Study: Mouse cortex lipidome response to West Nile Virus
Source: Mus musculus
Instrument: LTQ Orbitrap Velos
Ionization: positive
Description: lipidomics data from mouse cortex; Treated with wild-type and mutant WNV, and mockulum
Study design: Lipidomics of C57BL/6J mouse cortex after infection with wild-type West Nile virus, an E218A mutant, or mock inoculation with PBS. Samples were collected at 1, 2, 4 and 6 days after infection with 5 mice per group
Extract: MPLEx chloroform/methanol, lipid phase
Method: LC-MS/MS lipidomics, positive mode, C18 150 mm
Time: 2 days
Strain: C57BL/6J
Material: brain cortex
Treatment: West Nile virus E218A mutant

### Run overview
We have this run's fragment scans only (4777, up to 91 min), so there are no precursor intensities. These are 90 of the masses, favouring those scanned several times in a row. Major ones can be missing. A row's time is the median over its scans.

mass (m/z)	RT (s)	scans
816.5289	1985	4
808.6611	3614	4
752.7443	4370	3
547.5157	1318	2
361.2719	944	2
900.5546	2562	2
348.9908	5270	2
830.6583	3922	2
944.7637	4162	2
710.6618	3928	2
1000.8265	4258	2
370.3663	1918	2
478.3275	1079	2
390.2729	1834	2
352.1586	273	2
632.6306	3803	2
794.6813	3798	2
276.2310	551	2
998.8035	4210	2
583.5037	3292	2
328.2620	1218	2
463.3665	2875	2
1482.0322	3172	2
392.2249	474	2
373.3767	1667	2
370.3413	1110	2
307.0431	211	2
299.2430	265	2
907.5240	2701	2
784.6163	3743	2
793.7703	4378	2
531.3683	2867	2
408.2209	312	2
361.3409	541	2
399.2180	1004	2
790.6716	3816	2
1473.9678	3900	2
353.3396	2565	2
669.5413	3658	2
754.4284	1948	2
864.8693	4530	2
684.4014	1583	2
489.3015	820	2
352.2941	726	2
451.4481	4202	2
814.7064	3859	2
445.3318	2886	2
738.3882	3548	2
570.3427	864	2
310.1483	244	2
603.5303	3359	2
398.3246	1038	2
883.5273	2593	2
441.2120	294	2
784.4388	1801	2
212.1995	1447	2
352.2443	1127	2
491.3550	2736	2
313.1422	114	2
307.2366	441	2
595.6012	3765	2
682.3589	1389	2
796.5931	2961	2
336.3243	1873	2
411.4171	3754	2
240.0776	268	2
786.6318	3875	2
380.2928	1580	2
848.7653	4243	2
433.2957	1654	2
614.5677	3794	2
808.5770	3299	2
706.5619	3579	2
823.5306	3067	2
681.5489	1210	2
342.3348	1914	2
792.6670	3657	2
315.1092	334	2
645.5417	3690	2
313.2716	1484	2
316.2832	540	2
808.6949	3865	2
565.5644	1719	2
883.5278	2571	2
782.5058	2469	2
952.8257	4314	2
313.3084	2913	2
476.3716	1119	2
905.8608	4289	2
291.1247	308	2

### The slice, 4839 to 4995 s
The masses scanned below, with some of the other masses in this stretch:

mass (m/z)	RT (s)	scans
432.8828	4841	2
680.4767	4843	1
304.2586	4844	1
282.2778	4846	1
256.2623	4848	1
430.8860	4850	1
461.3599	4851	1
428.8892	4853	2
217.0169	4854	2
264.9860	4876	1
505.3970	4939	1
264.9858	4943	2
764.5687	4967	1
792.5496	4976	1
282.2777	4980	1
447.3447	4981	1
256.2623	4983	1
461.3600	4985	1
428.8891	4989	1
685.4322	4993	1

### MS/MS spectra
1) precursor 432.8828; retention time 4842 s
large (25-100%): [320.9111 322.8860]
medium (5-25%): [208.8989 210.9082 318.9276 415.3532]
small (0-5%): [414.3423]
Likely inorganic or metal-containing ion. A better scan would help confirm this.

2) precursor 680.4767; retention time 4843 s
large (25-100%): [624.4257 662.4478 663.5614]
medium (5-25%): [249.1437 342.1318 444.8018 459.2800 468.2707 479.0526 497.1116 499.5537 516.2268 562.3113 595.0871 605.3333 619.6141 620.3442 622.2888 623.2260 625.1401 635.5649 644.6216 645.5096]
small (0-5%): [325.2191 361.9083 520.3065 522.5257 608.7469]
Ion formula probably C42H67NO4P+. This ion alone may not settle the call.

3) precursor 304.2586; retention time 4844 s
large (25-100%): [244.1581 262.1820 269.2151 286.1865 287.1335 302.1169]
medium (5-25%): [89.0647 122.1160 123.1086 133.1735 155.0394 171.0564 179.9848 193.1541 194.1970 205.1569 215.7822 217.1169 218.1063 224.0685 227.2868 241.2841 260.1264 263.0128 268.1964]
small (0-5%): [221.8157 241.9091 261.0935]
Composition C18H35NNaO+; not identified further. This ion alone may not settle the call. Much of the strong signal is not assigned to this ion.

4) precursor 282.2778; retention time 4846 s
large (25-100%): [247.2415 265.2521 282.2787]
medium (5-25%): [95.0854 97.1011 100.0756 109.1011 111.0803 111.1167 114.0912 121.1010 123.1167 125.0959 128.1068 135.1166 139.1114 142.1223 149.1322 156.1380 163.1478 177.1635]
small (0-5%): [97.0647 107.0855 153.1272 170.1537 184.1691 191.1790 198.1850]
A weak lead: FA 18:1 amide, C18H35NO, [M+H]+.
Peak assignments: m/z 282.2787 C18H36NO+ (precursor) | m/z 265.2521 C18H33O+ loss of NH3 | m/z 247.2415 C18H31+ loss of H2O + NH3 | m/z 198.1850 C12H24NO+ loss of C6H12 | m/z 184.1691 C11H22NO+ loss of C7H14 | m/z 170.1537 C10H20NO+ | m/z 156.1380 C9H18NO+ | m/z 153.1272 C10H17O+ | m/z 149.1322 C11H17+ | m/z 142.1223 C8H16NO+ | m/z 139.1114 C9H15O+ | m/z 135.1166 C10H15+ | m/z 128.1068 C7H14NO+ | m/z 125.0959 C8H13O+ | m/z 123.1167 C9H15+ | m/z 121.1010 C9H13+ | m/z 114.0912 C6H12NO+ | m/z 111.1167 C8H15+ | m/z 111.0803 C7H11O+ | m/z 109.1011 C8H13+ | m/z 107.0855 C8H11+ | m/z 100.0756 C5H10NO+ | m/z 97.1011 C7H13+ | m/z 97.0647 C6H9O+ | m/z 95.0854 C7H11+

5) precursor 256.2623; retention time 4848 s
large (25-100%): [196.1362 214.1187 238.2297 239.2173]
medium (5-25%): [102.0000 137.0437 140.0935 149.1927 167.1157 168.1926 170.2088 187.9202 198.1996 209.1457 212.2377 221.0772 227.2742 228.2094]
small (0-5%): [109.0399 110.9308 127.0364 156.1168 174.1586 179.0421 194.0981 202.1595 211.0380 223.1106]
Ion formula probably C16H34NO+.

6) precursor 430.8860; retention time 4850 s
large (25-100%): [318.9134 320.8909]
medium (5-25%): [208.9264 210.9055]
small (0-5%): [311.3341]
[M+H]+ of C9H15Cl6O4P; best candidate, uncertain: Tris(1,3-dichloro-2-propyl) phosphate, O=P(OC(CCl)CCl)(OC(CCl)CCl)OC(CCl)CCl. The selected precursor is its M+2 isotope peak.

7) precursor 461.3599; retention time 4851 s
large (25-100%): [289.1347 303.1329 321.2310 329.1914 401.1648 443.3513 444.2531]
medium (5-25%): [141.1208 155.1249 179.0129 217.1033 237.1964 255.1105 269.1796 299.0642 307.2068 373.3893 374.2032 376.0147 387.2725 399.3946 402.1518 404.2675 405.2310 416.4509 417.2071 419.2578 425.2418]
Ion formula probably C29H49O4+. Much of the strong signal is not assigned to this ion.

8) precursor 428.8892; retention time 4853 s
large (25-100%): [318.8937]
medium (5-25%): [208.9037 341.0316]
Composition C9H16Cl6O4P+; not identified further. A better scan would help confirm this.

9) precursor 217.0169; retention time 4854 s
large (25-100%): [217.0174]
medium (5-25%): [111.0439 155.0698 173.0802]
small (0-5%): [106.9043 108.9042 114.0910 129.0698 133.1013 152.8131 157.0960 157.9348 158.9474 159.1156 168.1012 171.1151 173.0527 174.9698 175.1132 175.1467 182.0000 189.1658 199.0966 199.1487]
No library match. No formula scored well. Low-mass fragments fit 111.0439 C6H7O2+.

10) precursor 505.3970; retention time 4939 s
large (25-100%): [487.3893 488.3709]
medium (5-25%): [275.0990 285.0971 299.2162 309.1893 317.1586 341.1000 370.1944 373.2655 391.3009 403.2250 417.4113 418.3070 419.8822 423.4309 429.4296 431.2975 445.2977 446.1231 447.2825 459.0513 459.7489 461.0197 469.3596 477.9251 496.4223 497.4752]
Composition C30H53N2O4+; not identified further.
Peak assignments: m/z 488.3709 C30H50NO4+ loss of NH3 | m/z 487.3893 C30H51N2O3+ loss of H2O
Chance of each structure for C30H52N2O4 [M+H]+: N-epsilon-Lithocholyllysine, CC(CCC(=O)NCCCCC(N)C(=O)O)C1CCC2C3CCC4CC(O)CCC4(C)C3CCC12C 0.11 | other 0.89

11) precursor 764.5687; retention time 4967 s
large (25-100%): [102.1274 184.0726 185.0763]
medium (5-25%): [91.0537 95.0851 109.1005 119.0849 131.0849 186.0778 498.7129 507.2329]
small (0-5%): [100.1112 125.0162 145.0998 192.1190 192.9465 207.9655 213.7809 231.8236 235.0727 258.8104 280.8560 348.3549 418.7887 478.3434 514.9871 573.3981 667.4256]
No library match. No formula scored well. Low-mass fragments fit 131.0849 C10H11+, 119.0849 C9H11+, 109.1005 C8H13+, 102.1274 C6H16N+, 95.0851 C7H11+, 91.0537 C7H7+.

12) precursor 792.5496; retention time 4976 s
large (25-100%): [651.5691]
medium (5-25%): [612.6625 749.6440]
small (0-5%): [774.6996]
Ion formula probably C45H79NO8P+.
Peak assignments: m/z 651.5691 C44H75O3+

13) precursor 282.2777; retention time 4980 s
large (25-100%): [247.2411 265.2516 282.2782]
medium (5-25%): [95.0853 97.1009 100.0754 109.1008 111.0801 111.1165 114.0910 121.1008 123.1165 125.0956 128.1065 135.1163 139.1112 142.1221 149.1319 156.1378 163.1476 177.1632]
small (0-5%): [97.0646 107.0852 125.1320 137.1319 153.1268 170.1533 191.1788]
A weak lead: FA 18:1 amide, C18H35NO, [M+H]+.
Peak assignments: m/z 282.2782 C18H36NO+ (precursor) | m/z 265.2516 C18H33O+ loss of NH3 | m/z 247.2411 C18H31+ loss of H2O + NH3 | m/z 170.1533 C10H20NO+ | m/z 156.1378 C9H18NO+ | m/z 153.1268 C10H17O+ | m/z 149.1319 C11H17+ | m/z 142.1221 C8H16NO+ | m/z 139.1112 C9H15O+ | m/z 137.1319 C10H17+ | m/z 135.1163 C10H15+ | m/z 128.1065 C7H14NO+ | m/z 125.1320 C9H17+ | m/z 125.0956 C8H13O+ | m/z 123.1165 C9H15+ | m/z 121.1008 C9H13+ | m/z 114.0910 C6H12NO+ | m/z 111.1165 C8H15+ | m/z 111.0801 C7H11O+ | m/z 109.1008 C8H13+ | m/z 107.0852 C8H11+ | m/z 100.0754 C5H10NO+ | m/z 97.1009 C7H13+ | m/z 97.0646 C6H9O+ | m/z 95.0853 C7H11+

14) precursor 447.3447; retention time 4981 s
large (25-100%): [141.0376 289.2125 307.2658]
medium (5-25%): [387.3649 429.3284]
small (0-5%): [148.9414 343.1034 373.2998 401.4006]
Ion formula probably C28H47O4+. Much of the strong signal is not assigned to this ion.

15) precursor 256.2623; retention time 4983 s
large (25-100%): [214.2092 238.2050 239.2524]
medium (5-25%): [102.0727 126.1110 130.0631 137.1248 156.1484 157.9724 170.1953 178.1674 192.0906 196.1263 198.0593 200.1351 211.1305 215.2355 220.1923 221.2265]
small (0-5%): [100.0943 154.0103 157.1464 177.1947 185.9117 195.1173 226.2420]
Ion formula probably C16H34NO+.

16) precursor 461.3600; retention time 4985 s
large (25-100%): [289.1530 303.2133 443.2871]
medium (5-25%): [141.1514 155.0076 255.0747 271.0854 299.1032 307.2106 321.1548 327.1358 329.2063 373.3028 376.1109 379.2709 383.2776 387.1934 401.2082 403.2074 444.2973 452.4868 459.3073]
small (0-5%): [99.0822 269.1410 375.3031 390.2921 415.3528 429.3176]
Ion formula probably C29H49O4+. This ion alone may not settle the call. Much of the strong signal is not assigned to this ion.

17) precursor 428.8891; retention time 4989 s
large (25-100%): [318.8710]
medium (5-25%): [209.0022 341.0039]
Composition C9H16Cl6O4P+; not identified further. A better scan would help confirm this. Much of the strong signal is not assigned to this ion.

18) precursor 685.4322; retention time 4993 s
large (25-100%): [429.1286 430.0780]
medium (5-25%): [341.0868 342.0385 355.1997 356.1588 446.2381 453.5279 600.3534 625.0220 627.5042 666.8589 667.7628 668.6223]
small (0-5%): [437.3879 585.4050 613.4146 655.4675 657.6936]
Composition C42H63NaO4P+; not identified further. This ion alone may not settle the call.

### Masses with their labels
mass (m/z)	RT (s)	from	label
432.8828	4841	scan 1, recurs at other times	probably an inorganic or metal-containing ion (perhaps background, or a peak's tail)
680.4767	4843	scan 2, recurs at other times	tentatively C42H67NO4P+ (perhaps background, or a peak's tail)
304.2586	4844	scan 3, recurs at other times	probably C18H35NNaO+ (the spectrum may be mixed) (perhaps background, or a peak's tail)
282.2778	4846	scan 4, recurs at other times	tentatively FA 18:1 amide, C18H35NO [M+H]+, usually a lab contaminant (perhaps background, or a peak's tail)
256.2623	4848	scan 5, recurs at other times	tentatively C16H34NO+ (perhaps background, or a peak's tail)
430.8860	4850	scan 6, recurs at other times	perhaps an isotope peak of C9H16Cl6O4P+ (perhaps background, or a peak's tail)
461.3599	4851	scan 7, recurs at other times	tentatively C29H49O4+ (the spectrum may be mixed) (perhaps background, or a peak's tail)
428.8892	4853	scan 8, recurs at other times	probably C9H16Cl6O4P+ (perhaps background, or a peak's tail)
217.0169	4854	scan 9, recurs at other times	unlabelled (perhaps background, or a peak's tail)
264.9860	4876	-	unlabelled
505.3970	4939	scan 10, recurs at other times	C30H53N2O4+ (perhaps background, or a peak's tail)
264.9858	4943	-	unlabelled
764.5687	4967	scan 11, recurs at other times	unlabelled (perhaps background, or a peak's tail)
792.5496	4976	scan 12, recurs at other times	tentatively C45H79NO8P+ (perhaps background, or a peak's tail)
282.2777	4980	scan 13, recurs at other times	tentatively FA 18:1 amide, C18H35NO [M+H]+, usually a lab contaminant (perhaps background, or a peak's tail)
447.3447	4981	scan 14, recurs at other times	tentatively C28H47O4+ (the spectrum may be mixed) (perhaps background, or a peak's tail)
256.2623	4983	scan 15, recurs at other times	tentatively C16H34NO+ (perhaps background, or a peak's tail)
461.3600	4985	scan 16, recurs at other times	tentatively C29H49O4+ (the spectrum may be mixed) (perhaps background, or a peak's tail)
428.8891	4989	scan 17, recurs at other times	probably C9H16Cl6O4P+ (the spectrum may be mixed) (perhaps background, or a peak's tail)
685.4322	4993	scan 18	probably C42H63NaO4P+